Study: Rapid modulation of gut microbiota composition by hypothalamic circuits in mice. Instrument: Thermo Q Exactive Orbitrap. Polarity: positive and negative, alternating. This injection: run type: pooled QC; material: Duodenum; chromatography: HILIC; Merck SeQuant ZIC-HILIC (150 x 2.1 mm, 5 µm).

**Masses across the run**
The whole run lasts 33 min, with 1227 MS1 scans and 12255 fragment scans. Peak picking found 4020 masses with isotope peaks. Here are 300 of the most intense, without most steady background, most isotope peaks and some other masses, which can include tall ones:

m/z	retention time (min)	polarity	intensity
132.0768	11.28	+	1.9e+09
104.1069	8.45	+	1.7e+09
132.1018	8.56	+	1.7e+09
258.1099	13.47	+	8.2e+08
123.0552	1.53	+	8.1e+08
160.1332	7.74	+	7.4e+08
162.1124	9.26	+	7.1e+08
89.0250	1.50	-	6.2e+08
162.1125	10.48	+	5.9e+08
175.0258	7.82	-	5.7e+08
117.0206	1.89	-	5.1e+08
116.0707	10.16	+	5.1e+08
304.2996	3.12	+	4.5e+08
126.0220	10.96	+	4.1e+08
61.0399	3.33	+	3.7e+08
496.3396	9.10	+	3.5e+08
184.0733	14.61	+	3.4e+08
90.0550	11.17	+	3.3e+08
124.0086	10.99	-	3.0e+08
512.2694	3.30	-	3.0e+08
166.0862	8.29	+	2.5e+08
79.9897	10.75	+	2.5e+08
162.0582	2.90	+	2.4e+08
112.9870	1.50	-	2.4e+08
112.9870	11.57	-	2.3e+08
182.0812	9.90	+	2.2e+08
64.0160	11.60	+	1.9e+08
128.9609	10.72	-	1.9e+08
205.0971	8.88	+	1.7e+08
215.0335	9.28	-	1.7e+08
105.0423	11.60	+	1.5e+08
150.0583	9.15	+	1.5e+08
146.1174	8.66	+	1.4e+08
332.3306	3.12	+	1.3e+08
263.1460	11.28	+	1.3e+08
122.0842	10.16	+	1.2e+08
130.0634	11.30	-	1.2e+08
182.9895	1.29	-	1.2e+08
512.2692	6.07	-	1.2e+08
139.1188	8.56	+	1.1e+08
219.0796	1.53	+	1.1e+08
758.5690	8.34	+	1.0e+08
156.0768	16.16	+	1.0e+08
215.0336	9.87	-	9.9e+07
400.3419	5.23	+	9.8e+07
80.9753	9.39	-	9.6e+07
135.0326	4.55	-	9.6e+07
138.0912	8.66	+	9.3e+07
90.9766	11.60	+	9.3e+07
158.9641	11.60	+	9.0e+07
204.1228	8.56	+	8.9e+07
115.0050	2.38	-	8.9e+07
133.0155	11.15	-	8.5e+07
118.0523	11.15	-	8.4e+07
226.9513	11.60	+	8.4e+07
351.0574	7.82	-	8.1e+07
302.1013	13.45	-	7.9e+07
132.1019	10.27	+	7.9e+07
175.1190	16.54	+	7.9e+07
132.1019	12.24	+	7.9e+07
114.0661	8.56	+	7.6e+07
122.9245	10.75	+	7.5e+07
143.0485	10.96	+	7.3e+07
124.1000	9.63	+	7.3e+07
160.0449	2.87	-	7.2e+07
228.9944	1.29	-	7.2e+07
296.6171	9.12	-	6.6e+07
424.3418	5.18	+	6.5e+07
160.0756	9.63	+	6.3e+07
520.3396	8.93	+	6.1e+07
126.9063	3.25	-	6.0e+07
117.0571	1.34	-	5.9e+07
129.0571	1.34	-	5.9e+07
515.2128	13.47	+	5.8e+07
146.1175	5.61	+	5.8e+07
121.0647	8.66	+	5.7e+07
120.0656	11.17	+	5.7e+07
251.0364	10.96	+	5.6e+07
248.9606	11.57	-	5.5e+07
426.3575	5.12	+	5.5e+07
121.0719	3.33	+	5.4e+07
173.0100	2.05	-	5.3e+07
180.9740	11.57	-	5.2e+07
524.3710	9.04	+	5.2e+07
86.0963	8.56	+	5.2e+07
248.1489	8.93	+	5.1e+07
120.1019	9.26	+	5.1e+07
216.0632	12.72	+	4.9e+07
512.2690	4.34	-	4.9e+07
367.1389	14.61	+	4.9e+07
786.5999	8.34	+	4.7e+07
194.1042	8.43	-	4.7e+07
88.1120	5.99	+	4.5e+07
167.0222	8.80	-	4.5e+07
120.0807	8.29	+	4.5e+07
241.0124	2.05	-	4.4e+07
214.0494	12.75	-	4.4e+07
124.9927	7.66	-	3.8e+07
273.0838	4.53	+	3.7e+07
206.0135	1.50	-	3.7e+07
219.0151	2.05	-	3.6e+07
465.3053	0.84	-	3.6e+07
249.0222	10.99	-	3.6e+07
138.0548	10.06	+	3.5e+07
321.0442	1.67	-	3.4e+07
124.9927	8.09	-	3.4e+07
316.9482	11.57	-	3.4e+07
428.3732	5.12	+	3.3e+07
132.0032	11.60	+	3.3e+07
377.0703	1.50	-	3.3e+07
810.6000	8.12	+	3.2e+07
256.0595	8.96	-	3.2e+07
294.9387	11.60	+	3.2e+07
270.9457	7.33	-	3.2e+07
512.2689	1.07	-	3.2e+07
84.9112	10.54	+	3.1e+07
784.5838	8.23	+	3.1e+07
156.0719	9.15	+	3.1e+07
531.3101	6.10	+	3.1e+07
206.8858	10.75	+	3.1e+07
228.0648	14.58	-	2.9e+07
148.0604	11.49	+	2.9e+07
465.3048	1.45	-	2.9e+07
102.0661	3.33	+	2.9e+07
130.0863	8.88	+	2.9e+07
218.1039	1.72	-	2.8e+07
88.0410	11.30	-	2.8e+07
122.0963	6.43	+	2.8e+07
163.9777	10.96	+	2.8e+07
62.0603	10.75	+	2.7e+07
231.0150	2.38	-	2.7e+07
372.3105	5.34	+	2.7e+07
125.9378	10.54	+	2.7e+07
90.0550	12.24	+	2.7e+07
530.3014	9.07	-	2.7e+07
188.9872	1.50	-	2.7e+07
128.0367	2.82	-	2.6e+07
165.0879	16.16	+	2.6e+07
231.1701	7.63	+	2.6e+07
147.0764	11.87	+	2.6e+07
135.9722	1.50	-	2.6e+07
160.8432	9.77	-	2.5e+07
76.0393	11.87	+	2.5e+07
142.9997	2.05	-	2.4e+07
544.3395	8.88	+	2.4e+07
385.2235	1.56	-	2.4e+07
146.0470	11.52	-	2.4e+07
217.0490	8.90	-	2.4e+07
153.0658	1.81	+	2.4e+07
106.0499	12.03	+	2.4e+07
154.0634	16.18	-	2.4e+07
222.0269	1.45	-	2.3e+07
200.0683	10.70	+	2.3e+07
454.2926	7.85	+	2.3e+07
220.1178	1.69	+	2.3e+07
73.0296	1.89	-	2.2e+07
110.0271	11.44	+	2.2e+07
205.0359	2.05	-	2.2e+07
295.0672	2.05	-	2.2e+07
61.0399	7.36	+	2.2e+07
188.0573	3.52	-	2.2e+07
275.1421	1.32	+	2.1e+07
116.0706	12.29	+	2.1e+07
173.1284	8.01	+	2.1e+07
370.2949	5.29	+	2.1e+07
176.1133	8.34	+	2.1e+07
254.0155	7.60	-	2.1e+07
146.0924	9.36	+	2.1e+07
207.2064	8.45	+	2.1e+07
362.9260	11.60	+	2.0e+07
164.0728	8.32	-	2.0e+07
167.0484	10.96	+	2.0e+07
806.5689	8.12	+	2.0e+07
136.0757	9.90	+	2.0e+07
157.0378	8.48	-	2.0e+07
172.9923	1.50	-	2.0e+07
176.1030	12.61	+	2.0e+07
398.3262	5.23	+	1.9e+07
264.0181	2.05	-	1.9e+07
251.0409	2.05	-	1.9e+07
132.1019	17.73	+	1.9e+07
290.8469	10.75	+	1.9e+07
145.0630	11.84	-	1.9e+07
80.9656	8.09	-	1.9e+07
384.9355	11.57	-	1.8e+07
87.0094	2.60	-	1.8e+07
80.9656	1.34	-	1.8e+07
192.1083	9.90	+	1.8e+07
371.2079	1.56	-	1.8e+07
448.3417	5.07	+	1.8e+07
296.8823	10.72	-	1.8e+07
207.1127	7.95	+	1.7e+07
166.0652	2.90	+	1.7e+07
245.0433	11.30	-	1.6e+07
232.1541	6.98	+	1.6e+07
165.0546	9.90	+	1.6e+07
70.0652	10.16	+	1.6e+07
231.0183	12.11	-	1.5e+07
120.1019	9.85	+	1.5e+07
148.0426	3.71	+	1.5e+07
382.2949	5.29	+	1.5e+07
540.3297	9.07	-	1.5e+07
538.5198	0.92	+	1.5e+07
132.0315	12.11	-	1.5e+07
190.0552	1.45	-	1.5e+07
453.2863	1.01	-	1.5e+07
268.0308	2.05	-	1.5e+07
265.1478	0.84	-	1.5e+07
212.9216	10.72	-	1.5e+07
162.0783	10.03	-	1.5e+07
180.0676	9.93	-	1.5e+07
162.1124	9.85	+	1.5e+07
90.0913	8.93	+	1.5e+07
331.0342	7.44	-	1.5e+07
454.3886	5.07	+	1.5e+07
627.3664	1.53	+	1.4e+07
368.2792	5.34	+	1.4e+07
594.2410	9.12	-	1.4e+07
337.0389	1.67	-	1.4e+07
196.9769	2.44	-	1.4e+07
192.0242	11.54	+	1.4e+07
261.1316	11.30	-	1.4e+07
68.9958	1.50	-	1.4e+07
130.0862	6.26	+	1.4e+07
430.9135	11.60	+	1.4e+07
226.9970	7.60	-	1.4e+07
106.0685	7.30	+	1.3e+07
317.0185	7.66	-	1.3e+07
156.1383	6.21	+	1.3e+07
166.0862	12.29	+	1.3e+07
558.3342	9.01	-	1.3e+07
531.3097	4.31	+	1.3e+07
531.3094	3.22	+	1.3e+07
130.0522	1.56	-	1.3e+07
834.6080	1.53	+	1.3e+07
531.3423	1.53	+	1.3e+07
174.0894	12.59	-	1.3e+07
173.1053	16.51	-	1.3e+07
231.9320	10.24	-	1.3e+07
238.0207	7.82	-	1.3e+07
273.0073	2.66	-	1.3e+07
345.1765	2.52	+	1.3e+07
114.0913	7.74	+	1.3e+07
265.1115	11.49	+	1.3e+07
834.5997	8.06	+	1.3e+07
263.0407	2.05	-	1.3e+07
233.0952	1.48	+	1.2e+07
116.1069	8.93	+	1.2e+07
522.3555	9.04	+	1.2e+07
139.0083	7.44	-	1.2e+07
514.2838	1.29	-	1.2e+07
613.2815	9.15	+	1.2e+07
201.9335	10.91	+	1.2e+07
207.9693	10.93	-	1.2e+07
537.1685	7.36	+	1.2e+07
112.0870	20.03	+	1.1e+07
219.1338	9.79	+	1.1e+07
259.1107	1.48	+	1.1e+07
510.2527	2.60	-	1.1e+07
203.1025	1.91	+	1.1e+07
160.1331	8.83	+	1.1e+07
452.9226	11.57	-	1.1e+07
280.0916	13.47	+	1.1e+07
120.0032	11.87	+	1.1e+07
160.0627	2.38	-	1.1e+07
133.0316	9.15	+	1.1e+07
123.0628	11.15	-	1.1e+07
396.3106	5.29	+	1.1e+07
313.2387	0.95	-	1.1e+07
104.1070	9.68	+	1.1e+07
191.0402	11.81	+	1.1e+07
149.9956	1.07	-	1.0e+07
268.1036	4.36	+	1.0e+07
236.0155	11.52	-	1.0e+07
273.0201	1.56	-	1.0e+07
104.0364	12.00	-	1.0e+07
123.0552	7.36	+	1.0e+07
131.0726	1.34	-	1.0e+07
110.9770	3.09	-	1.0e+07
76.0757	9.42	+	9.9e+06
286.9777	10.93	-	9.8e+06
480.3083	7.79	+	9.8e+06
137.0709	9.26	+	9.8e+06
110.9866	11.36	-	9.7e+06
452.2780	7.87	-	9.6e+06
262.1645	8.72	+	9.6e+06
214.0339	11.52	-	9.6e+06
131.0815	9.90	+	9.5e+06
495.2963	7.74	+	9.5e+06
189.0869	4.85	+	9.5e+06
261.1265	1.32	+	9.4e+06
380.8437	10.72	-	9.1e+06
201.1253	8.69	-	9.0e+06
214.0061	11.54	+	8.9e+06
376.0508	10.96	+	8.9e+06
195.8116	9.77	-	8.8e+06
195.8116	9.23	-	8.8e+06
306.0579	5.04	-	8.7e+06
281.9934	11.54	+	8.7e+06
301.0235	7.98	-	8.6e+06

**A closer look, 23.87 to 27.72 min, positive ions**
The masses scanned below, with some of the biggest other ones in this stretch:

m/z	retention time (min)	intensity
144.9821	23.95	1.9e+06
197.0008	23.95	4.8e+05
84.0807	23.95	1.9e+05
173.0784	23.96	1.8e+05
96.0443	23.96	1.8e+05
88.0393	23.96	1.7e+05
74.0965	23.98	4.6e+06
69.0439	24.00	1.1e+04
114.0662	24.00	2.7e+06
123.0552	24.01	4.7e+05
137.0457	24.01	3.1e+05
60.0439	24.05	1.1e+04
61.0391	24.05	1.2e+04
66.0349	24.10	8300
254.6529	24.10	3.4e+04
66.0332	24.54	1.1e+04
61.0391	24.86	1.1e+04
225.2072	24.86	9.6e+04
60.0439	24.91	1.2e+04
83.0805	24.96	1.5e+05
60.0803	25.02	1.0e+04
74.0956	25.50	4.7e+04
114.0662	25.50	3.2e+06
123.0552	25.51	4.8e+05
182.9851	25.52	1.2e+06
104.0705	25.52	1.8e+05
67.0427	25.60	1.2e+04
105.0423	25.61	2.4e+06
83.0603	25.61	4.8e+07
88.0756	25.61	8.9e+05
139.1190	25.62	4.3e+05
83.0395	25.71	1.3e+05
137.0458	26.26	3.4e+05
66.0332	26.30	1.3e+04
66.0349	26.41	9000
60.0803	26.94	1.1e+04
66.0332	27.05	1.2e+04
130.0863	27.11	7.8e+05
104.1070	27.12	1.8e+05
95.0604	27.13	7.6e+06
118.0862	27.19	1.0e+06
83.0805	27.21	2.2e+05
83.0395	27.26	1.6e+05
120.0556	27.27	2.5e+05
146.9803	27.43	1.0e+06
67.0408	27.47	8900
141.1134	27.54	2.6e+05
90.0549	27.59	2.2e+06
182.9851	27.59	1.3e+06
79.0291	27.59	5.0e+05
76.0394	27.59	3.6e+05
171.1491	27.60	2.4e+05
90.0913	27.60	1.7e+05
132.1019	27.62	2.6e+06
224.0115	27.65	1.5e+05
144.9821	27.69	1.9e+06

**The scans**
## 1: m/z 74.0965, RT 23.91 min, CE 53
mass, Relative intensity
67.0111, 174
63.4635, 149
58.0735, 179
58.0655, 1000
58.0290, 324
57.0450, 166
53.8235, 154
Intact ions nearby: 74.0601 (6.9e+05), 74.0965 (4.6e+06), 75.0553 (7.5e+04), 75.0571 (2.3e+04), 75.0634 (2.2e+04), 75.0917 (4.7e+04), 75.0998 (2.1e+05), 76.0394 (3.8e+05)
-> Composition C4H12N+; not identified further. Some main peaks are unassigned, so the spectrum may be mixed.

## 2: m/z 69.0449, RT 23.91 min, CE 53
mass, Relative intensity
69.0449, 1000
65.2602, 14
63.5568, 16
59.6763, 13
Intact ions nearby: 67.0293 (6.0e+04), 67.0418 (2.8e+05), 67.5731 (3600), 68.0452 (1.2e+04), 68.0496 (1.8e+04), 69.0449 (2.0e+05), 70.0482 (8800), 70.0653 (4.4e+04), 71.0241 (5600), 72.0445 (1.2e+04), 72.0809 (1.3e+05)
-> Composition C3H5N2+; not identified further. Possibly formed in the source.

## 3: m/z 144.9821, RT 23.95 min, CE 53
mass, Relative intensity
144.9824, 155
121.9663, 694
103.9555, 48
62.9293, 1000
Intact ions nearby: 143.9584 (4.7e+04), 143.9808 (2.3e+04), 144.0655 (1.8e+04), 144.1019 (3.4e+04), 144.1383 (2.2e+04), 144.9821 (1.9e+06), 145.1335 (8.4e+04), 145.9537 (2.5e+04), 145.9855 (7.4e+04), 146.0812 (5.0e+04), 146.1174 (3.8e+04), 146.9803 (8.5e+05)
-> Likely inorganic or metal-containing ion. Confidence 0.80.

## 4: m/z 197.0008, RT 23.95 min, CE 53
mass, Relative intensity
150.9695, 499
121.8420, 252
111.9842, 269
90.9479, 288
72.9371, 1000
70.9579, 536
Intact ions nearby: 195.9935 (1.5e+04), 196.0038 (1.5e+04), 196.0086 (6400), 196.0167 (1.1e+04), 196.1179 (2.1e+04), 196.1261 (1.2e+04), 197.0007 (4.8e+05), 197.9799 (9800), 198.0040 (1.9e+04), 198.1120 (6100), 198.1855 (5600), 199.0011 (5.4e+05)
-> Likely inorganic or metal-containing ion. Confidence 0.80.

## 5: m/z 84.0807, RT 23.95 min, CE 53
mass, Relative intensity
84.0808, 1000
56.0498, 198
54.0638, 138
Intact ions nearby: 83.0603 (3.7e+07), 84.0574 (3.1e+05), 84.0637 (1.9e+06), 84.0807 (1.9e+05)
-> Likely formula C5H9N ([M+H]+, ion C5H10N+). Confidence 0.81. The spectrum may be mixed.
Fragment ions: m/z 56.0498 C3H6N+ (loss of C2H4); m/z 84.0808 precursor

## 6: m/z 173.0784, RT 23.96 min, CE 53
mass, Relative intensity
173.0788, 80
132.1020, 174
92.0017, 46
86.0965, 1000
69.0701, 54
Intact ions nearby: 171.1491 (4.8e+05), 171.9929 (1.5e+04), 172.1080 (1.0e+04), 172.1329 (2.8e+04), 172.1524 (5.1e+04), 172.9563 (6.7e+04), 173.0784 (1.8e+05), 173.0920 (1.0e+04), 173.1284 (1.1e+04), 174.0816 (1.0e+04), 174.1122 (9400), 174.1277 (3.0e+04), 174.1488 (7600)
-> No confident formula. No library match.

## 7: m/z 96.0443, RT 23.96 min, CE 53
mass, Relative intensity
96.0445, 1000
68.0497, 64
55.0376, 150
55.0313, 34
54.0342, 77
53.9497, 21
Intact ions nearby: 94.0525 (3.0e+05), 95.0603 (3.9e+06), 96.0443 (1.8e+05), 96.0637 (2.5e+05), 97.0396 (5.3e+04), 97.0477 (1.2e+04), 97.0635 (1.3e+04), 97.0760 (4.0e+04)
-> Composition C5H6NO+; not identified further. Possibly formed in the source. The spectrum may be mixed.

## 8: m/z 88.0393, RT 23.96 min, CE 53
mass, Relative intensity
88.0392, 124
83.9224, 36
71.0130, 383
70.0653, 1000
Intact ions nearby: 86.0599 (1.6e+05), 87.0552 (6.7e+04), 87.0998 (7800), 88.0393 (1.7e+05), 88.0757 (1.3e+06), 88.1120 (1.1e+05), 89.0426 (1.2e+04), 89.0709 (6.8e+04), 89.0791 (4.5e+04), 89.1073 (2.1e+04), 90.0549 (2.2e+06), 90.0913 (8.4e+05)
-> Composition C3H6NO2+; not identified further. The spectrum may be mixed.

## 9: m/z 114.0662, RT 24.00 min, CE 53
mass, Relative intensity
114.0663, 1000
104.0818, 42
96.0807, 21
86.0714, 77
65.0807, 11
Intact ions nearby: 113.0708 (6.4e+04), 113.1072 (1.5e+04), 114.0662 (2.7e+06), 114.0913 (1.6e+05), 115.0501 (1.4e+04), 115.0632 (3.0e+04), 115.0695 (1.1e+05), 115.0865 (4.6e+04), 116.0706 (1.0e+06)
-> Likely formula C4H7N3O ([M+H]+, ion C4H8N3O+). Confidence 0.88.
Candidates for C4H7N3O [M+H]+, with the chance of each: Creatinine, Cn1cc(O)nc1N: 0.27; something else: 0.73
Fragment ions: m/z 86.0714 C3H8N3+ (loss of CO); m/z 114.0663 precursor

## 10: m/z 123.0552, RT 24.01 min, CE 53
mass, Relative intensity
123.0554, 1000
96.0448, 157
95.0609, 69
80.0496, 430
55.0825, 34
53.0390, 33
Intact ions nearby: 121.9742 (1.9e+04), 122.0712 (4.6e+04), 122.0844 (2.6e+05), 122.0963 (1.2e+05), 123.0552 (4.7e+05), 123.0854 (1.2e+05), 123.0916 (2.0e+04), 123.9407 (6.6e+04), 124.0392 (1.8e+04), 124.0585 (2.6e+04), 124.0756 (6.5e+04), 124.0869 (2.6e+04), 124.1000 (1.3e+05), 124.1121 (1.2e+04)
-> Likely Nicotinamide, NC(=O)c1cccnc1 (C6H6N2O, [M+H]+). Confidence 0.71. Class: Pyridines and derivatives.
Candidates for C6H6N2O [M+H]+, with the chance of each: Nicotinamide, NC(=O)c1cccnc1: 0.71; Isonicotinamide, NC(=O)c1ccncc1: 0.04; something else: 0.25
Fragment ions: m/z 53.0390 C4H5+ (loss of C2H2N2O); m/z 80.0496 C5H6N+ (loss of HNCO); m/z 95.0609 C5H7N2+ (loss of CO); m/z 96.0448 C5H6NO+ (loss of HCN); m/z 123.0554 precursor

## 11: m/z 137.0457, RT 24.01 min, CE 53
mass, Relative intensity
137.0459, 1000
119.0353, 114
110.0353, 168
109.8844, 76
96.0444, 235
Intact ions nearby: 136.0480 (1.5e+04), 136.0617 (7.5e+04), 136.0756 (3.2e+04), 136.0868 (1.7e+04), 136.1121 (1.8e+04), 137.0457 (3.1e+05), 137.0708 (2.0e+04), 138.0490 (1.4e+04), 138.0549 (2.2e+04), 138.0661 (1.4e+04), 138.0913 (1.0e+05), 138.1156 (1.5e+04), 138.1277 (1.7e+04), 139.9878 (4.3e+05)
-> Likely formula C5H4N4O ([M+H]+, ion C5H5N4O+).

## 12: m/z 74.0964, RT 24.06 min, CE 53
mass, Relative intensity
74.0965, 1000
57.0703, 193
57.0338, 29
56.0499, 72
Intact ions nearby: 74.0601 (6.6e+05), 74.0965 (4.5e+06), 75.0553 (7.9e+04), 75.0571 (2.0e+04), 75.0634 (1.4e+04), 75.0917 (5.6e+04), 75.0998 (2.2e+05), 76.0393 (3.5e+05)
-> Composition C4H12N+; not identified further. Confidence 1.00. Class: Organonitrogen compounds.
Fragment ions: m/z 57.0703 C4H9+ (loss of NH3); m/z 74.0965 precursor

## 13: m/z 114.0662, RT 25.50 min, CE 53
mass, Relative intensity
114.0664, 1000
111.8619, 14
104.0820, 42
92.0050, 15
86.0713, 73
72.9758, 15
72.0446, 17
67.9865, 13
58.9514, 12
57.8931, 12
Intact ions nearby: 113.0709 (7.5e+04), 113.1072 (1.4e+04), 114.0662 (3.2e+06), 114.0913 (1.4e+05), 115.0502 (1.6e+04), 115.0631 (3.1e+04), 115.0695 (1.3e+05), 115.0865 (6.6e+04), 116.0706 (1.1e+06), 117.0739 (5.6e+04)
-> Composition C4H8N3O+; not identified further. This scan alone may not settle the call.

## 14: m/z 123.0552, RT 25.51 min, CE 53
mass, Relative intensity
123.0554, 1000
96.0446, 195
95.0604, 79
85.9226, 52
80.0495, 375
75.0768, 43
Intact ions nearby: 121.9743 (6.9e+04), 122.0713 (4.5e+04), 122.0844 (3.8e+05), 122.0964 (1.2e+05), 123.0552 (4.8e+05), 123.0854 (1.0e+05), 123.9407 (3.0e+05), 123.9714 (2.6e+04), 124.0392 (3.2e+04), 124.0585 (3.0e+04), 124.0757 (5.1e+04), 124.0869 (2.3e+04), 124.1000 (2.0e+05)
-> Tentatively Nicotinamide, NC(=O)c1cccnc1 (C6H6N2O, [M+H]+). Confidence 0.70. Class: Pyridines and derivatives.
Candidates for C6H6N2O [M+H]+, with the chance of each: Nicotinamide, NC(=O)c1cccnc1: 0.70; Isonicotinamide, NC(=O)c1ccncc1: 0.04; something else: 0.26
Fragment ions: m/z 80.0495 C5H6N+ (loss of HNCO); m/z 95.0604 C5H7N2+ (loss of CO); m/z 96.0446 C5H6NO+ (loss of HCN); m/z 123.0554 precursor

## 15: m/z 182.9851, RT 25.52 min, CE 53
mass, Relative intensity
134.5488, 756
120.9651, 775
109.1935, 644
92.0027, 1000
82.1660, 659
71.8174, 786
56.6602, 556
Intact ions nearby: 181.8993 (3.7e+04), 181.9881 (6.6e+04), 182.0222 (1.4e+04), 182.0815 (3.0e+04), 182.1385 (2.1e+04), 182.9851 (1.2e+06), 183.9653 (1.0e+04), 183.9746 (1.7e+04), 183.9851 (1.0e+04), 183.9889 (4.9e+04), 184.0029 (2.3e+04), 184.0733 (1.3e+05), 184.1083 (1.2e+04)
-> Likely inorganic or metal-containing ion. This scan alone may not settle the call. Confidence 0.78.

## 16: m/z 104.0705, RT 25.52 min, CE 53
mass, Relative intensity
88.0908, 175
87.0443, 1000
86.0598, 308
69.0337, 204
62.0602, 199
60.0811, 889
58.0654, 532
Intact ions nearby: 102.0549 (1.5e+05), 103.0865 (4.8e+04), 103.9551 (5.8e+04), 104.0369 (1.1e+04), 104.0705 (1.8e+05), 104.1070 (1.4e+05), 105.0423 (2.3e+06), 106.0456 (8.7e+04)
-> Likely formula C4H9NO2 ([M+H]+, ion C4H10NO2+). Confidence 0.88. The spectrum may be mixed.
Candidates for C4H9NO2 [M+H]+, with the chance of each: gamma-Aminobutyric acid, NCCCC(=O)O: 0.29; 3-Aminobutanoic acid, CC(N)CC(=O)O: 0.04; something else: 0.67
Fragment ions: m/z 58.0654 C3H8N+ (loss of CH2O2); m/z 60.0811 C3H10N+ (loss of CO2); m/z 62.0602 C2H8NO+ (loss of C2H2O); m/z 69.0337 C4H5O+ (loss of H2O + NH3); m/z 86.0598 C4H8NO+ (loss of H2O); m/z 87.0443 C4H7O2+ (loss of NH3)

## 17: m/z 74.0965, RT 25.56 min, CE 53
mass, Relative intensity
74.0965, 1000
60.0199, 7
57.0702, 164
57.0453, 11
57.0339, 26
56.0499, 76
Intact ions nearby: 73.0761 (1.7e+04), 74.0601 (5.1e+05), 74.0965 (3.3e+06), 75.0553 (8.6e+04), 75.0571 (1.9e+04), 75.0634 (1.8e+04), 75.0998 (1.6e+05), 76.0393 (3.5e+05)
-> Composition C4H12N+; not identified further. Confidence 1.00. Class: Organonitrogen compounds.
Fragment ions: m/z 57.0702 C4H9+ (loss of NH3); m/z 74.0965 precursor

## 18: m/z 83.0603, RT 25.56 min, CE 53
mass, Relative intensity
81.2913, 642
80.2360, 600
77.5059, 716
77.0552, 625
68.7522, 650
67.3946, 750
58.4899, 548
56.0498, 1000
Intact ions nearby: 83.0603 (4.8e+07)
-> Likely formula C4H6N2 ([M+H]+, ion C4H7N2+). Some main peaks are unassigned, so the spectrum may be mixed.

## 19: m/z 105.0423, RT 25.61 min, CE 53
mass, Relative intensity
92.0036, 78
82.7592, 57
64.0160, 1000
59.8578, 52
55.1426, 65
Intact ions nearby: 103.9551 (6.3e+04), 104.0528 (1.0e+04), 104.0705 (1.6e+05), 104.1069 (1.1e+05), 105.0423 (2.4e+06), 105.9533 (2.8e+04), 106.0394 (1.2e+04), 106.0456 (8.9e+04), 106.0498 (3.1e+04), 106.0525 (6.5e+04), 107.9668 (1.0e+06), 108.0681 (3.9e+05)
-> Composition C4H6N2Na+; not identified further. Another ion of the same compound would help confirm this. Confidence 0.92.
Fragment ions: m/z 64.0160 C2H3NNa+ (loss of C2H3N)

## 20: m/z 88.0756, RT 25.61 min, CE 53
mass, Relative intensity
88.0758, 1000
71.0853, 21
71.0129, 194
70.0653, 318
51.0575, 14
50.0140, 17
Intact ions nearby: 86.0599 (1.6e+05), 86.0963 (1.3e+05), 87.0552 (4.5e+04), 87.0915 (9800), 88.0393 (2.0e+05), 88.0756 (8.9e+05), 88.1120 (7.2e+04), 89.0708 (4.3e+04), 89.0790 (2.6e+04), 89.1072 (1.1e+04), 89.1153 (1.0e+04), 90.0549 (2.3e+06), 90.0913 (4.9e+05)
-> Likely formula C4H9NO ([M+H]+, ion C4H10NO+). This scan alone may not settle the call. Confidence 0.71.
Candidates for C4H9NO [M+H]+, with the chance of each: 2-(1-Aziridinyl)ethanol, OCCN1CC1: 0.24; 3-aminobut-3-en-2-ol, C=C(N)C(C)O: 0.06; (1-methylaziridin-2-yl)methanol, CN1CC1CO: 0.05; something else: 0.65
Fragment ions: m/z 70.0653 C4H8N+ (loss of H2O); m/z 88.0758 precursor

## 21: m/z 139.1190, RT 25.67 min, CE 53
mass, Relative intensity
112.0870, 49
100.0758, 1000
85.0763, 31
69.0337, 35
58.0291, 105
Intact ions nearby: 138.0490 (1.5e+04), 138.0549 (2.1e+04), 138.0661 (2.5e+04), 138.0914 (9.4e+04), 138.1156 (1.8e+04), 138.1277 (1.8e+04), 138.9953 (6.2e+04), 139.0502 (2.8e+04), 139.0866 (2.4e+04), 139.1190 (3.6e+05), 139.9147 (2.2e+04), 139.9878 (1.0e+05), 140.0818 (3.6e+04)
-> No confident formula. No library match.

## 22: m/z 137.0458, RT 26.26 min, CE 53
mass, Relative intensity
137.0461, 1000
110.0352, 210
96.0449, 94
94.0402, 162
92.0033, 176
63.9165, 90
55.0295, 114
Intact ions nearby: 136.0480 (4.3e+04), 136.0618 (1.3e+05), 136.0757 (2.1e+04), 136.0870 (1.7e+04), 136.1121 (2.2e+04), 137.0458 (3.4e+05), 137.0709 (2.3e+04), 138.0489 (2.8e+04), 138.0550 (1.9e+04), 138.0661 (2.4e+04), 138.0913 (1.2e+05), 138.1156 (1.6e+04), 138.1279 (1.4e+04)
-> Likely formula C5H4N4O ([M+H]+, ion C5H5N4O+). Confidence 0.95.
Candidates for C5H4N4O [M+H]+, with the chance of each: Allopurinol, Oc1ncnc2n[nH]cc12: 0.47; something else: 0.53
Fragment ions: m/z 55.0295 C2H3N2+ (loss of C3H2N2O); m/z 94.0402 C4H4N3+ (loss of HNCO); m/z 110.0352 C4H4N3O+ (loss of HCN); m/z 137.0461 precursor

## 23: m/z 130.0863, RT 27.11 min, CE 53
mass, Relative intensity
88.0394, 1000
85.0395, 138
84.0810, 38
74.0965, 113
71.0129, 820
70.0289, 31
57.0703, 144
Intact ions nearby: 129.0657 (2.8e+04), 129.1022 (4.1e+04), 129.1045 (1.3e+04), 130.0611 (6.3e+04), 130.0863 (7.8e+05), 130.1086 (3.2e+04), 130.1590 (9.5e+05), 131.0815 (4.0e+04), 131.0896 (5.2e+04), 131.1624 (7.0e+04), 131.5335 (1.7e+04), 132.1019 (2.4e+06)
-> Likely formula C6H11NO2 ([M+H]+, ion C6H12NO2+). Confidence 0.95.
Candidates for C6H11NO2 [M+H]+, with the chance of each: CC(C)NC(=O)C=CO (in silico): 0.09; 3-propoxyprop-2-enamide, CCCOC=CC(N)=O: 0.03; 3-hydroxy-N-propylprop-2-enamide, CCCNC(=O)C=CO: 0.03; something else: 0.85
Fragment ions: m/z 57.0703 C4H9+ (loss of C2H3NO2); m/z 71.0129 C3H3O2+ (loss of C3H9N); m/z 74.0965 C4H12N+ (loss of C2O2); m/z 88.0394 C3H6NO2+ (loss of C3H6)

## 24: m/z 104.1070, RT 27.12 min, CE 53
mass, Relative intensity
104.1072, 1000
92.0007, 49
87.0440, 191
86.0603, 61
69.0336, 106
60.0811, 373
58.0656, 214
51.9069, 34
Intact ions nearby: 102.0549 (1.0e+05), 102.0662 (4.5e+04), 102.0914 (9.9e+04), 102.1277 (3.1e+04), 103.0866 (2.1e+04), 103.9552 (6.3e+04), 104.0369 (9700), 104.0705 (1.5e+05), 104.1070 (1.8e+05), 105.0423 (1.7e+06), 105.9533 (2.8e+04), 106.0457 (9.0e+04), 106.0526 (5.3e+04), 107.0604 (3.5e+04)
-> Choline, C[N+](C)(C)CCO; C5H14NO, [M]+. No standard was run. Confidence 0.95. Class: Organonitrogen compounds.
Candidates for C5H14NO [M]+, with the chance of each: Choline, C[N+](C)(C)CCO: 0.95; something else: 0.05
Fragment ions: m/z 58.0656 C3H8N+ dimethyliminium; m/z 60.0811 C3H10N+ protonated trimethylamine; m/z 104.1072 precursor

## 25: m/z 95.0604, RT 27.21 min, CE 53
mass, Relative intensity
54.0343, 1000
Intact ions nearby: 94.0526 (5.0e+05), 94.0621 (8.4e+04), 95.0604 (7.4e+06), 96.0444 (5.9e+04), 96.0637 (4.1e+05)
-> Composition C5H7N2+; not identified further. Confidence 1.00.
Fragment ions: m/z 54.0343 C3H4N+ (loss of C2H3N)

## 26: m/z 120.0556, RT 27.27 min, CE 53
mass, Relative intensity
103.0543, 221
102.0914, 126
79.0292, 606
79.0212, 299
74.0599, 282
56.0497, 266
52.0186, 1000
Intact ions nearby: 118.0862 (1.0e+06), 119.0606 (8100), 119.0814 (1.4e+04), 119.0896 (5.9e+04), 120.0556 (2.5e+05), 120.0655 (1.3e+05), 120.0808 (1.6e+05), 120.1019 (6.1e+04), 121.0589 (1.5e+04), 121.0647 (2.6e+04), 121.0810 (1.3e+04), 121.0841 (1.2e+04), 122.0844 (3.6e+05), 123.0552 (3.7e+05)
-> Composition C6H6N3+; not identified further. Confidence 1.00.
Fragment ions: m/z 52.0186 C3H2N+ (loss of C3H4N2); m/z 79.0292 C4H3N2+ (loss of C2H3N)

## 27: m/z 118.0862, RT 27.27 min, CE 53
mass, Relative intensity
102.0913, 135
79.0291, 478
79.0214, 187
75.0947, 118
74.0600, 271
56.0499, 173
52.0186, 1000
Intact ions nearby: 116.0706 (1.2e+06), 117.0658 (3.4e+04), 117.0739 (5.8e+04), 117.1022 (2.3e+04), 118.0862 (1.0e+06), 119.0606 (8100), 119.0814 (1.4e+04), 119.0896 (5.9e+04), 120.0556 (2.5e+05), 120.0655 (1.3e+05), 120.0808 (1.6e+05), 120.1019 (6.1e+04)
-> Composition C5H12NO2+; not identified further. Confidence 0.96.
Fragment ions: m/z 52.0186 C3H2N+; m/z 56.0499 C3H6N+ (loss of C2H6O2); m/z 74.0600 C3H8NO+ (loss of C2H4O)

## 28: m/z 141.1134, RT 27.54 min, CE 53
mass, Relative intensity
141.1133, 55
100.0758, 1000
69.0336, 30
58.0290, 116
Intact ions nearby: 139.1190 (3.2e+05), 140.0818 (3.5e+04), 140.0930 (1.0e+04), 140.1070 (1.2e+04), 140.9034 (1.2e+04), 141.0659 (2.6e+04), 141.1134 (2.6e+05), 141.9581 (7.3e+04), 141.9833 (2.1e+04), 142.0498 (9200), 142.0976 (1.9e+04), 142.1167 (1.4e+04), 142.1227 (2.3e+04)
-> Ion formula probably C6H13N4+. This scan alone may not settle the call.

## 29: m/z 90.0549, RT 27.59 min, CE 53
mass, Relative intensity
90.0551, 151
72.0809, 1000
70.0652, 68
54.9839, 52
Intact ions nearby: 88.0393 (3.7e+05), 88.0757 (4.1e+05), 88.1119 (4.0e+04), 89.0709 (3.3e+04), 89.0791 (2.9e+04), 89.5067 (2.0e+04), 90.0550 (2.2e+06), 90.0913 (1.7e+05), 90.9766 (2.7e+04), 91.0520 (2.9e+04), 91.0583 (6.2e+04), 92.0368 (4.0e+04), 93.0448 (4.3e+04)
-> Composition C3H8NO2+; not identified further. This scan alone may not settle the call. Some main peaks are unassigned, so the spectrum may be mixed.

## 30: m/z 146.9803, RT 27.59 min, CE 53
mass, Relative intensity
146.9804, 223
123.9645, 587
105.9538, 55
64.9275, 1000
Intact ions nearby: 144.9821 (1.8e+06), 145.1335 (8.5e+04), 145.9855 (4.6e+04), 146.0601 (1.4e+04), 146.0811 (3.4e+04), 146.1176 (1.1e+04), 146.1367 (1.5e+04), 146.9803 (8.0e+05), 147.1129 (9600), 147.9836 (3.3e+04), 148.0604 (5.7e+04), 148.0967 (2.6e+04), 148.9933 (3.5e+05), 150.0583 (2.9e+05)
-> Likely inorganic or metal-containing ion. Confidence 0.80.

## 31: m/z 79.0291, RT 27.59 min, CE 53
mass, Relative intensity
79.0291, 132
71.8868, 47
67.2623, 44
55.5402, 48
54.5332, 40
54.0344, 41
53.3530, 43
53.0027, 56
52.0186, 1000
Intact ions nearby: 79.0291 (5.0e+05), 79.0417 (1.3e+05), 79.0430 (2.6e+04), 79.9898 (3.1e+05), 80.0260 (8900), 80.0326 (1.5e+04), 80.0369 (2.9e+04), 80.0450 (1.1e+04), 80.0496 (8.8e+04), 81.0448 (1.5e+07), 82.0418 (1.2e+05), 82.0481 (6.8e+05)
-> Likely formula C4H2N2 ([M+H]+, ion C4H3N2+). Confidence 0.81.
Candidates for C4H2N2 [M+H]+, with the chance of each: fumaronitrile, N#CC=CC#N: 0.17; 2,6-diazabicyclo[2.2.0]hexa-1(6),2,4-triene, c1nc2ncc1-2: 0.04; something else: 0.79
Fragment ions: m/z 52.0186 C3H2N+ (loss of HCN); m/z 79.0291 precursor

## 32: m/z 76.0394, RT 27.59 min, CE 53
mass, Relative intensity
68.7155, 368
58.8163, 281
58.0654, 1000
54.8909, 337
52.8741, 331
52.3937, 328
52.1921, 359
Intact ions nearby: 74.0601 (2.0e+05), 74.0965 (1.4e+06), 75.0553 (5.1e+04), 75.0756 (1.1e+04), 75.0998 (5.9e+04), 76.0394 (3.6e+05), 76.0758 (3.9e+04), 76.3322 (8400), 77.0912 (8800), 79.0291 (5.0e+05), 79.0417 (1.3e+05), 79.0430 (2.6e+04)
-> Ion formula probably C2H6NO2+. This scan alone may not settle the call. Some main peaks are unassigned, so the spectrum may be mixed.

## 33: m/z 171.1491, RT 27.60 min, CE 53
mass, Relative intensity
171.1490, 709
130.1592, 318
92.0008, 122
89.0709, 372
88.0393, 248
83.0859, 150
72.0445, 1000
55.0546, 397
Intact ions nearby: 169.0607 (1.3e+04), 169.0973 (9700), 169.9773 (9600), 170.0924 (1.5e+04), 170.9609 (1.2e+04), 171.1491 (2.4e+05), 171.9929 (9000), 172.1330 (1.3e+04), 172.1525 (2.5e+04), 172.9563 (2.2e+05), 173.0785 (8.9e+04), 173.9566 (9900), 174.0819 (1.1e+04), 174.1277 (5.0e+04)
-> Tentatively 3-Cyclohexyl-1,1-dimethylurea, CN(C)C(=O)NC1CCCCC1 (C9H18N2O, [M+H]+). Confidence 0.58.
Candidates for C9H18N2O [M+H]+, with the chance of each: 3-Cyclohexyl-1,1-dimethylurea, CN(C)C(=O)NC1CCCCC1: 0.58; N,N,4,4,6-pentamethyl-5,6-dihydro-1,3-oxazin-2-amine, CC1CC(C)(C)N=C(N(C)C)O1: 0.10; something else: 0.32
Fragment ions: m/z 55.0546 C4H7+ (loss of C5H12N2O); m/z 72.0445 C3H6NO+ (loss of C6H13N); m/z 83.0859 C6H11+ (loss of C3H8N2O); m/z 89.0709 C3H9N2O+ (loss of C6H10); m/z 171.1490 precursor

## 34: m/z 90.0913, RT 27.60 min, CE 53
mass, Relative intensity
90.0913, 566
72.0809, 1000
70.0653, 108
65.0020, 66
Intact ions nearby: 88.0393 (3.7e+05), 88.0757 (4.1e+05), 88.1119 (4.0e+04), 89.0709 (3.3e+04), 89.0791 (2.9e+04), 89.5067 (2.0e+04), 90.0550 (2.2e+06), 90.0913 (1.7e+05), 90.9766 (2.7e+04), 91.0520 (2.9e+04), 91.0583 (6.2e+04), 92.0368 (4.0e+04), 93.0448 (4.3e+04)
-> Likely Dimethylethanolamine, CN(C)CCO (C4H11NO, [M+H]+). Confidence 0.77. Class: Organonitrogen compounds. The spectrum may be mixed.
Candidates for C4H11NO [M+H]+, with the chance of each: Dimethylethanolamine, CN(C)CCO: 0.77; something else: 0.23
Fragment ions: m/z 72.0809 C4H10N+ (loss of H2O); m/z 90.0913 precursor

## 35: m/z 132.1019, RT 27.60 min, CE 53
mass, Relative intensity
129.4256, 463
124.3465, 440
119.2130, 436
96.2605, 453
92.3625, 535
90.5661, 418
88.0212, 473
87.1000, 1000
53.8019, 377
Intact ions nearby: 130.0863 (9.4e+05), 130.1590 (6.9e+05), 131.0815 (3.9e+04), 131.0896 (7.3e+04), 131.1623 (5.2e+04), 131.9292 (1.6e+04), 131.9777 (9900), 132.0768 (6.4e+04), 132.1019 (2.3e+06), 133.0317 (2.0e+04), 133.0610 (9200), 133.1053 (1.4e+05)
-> Composition C6H14NO2+; not identified further. This scan alone may not settle the call. Some main peaks are unassigned, so the spectrum may be mixed.

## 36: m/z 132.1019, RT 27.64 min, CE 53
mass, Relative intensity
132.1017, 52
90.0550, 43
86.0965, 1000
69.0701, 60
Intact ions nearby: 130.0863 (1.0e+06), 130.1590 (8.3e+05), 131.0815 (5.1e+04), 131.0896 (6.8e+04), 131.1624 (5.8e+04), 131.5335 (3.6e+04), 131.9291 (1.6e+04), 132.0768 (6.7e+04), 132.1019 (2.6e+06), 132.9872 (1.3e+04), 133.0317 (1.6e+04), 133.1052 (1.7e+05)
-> [M+H]+ of C6H13NO2; a weak lead is Leucine, CC(C)CC(N)C(=O)O or something close to it. Confidence 0.55. Class: Carboxylic acids and derivatives.
Candidates for C6H13NO2 [M+H]+, with the chance of each: Leucine, CC(C)CC(N)C(=O)O: 0.39; Isoleucine, CCC(C)C(N)C(=O)O: 0.10; something else: 0.51
Fragment ions: m/z 69.0701 C5H9+ (loss of CH5NO2); m/z 86.0965 C5H12N+ (loss of CH2O2); m/z 90.0550 C3H8NO2+ (loss of C3H6); m/z 132.1017 precursor

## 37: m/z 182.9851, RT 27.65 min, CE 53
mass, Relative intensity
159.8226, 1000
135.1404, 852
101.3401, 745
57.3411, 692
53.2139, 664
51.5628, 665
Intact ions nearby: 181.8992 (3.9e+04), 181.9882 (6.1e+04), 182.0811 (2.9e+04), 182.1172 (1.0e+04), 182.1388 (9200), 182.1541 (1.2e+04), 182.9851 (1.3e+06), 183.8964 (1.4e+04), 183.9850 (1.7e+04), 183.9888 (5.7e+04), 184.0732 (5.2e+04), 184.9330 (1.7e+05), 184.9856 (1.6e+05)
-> Likely inorganic or metal-containing ion. This scan alone may not settle the call. Confidence 0.78.

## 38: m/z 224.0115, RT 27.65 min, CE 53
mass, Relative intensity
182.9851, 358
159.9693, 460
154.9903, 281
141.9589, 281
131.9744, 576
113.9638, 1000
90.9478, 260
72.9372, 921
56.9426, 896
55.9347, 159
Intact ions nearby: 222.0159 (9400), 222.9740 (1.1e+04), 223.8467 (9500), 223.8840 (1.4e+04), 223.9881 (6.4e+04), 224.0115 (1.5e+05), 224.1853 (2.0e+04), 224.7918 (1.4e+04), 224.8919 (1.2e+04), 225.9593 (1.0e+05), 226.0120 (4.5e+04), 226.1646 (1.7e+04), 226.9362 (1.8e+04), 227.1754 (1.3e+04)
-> Likely inorganic or metal-containing ion. Confidence 0.80.

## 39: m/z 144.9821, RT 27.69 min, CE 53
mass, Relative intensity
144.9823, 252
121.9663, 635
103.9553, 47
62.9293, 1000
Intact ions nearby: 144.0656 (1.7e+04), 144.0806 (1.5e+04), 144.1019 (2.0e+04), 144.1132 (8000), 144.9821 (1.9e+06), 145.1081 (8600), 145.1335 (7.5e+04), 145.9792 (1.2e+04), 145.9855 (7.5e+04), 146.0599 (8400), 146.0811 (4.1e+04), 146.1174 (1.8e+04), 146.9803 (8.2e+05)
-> Likely inorganic or metal-containing ion. Confidence 0.80.

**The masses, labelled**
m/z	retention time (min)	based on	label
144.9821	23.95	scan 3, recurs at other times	probably an inorganic or metal-containing ion (perhaps background, or a peak's tail)
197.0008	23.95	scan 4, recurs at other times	probably an inorganic or metal-containing ion (perhaps background, or a peak's tail)
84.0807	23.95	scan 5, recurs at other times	probably C5H9N [M+H]+ (the spectrum may be mixed) (perhaps background, or a peak's tail)
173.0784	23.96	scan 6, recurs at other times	not assigned (perhaps background, or a peak's tail)
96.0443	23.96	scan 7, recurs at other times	probably C5H6NO+ (the spectrum may be mixed) (perhaps background, or a peak's tail)
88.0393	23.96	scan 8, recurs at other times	probably C3H6NO2+ (the spectrum may be mixed) (perhaps background, or a peak's tail)
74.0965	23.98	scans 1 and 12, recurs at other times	probably C4H12N+ (the spectrum may be mixed) (perhaps background, or a peak's tail)
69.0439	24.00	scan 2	probably C3H5N2+
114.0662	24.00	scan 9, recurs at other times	probably C4H7N3O [M+H]+ (perhaps background, or a peak's tail)
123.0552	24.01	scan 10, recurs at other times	likely Nicotinamide, C6H6N2O [M+H]+ (perhaps background, or a peak's tail)
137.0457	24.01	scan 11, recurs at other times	probably C5H4N4O [M+H]+ (perhaps background, or a peak's tail)
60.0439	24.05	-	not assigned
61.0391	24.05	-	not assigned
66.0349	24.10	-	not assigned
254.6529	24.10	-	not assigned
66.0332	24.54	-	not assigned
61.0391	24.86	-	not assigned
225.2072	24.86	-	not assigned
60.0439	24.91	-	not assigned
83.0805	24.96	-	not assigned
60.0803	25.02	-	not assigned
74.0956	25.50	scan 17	C4H12N+
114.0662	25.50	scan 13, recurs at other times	probably C4H8N3O+ (perhaps background, or a peak's tail)
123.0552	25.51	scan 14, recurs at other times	tentatively Nicotinamide, C6H6N2O [M+H]+ (perhaps background, or a peak's tail)
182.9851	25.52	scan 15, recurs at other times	probably an inorganic or metal-containing ion (perhaps background, or a peak's tail)
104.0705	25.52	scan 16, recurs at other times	probably C4H9NO2 [M+H]+ (the spectrum may be mixed) (perhaps background, or a peak's tail)
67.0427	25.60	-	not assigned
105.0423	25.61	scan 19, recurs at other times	probably C4H6N2Na+ (perhaps background, or a peak's tail)
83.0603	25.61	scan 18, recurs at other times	probably C4H6N2 [M+H]+ (the spectrum may be mixed) (perhaps background, or a peak's tail)
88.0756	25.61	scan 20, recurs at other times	probably C4H9NO [M+H]+ (perhaps background, or a peak's tail)
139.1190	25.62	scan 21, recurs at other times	not assigned (perhaps background, or a peak's tail)
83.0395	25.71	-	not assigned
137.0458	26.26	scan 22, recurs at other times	probably C5H4N4O [M+H]+ (perhaps background, or a peak's tail)
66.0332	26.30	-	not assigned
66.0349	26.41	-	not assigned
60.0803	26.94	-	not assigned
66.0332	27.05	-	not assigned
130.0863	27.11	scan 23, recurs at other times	probably C6H11NO2 [M+H]+ (perhaps background, or a peak's tail)
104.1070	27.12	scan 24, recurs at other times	Choline, C5H14NO [M]+ (perhaps background, or a peak's tail)
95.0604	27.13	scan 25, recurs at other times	C5H7N2+ (perhaps background, or a peak's tail)
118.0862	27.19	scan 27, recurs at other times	C5H12NO2+ (perhaps background, or a peak's tail)
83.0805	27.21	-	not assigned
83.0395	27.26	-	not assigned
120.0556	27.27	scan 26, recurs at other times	C6H6N3+ (perhaps background, or a peak's tail)
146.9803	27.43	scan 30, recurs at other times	probably an inorganic or metal-containing ion (perhaps background, or a peak's tail)
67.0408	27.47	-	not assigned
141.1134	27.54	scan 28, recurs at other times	tentatively C6H13N4+ (perhaps background, or a peak's tail)
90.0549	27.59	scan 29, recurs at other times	probably C3H8NO2+ (the spectrum may be mixed) (perhaps background, or a peak's tail)
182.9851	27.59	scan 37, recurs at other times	probably an inorganic or metal-containing ion (perhaps background, or a peak's tail)
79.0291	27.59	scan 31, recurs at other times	probably C4H2N2 [M+H]+ (perhaps background, or a peak's tail)
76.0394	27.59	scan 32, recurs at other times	tentatively C2H6NO2+ (the spectrum may be mixed) (perhaps background, or a peak's tail)
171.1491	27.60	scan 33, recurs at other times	tentatively 3-Cyclohexyl-1,1-dimethylurea, C9H18N2O [M+H]+ (perhaps background, or a peak's tail)
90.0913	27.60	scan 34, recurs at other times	likely Dimethylethanolamine, C4H11NO [M+H]+ (the spectrum may be mixed) (perhaps background, or a peak's tail)
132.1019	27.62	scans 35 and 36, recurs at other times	tentatively Leucine or an isomer, C6H13NO2 [M+H]+ (perhaps background, or a peak's tail)
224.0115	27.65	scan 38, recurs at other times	probably an inorganic or metal-containing ion (perhaps background, or a peak's tail)
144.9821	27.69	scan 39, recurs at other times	probably an inorganic or metal-containing ion (perhaps background, or a peak's tail)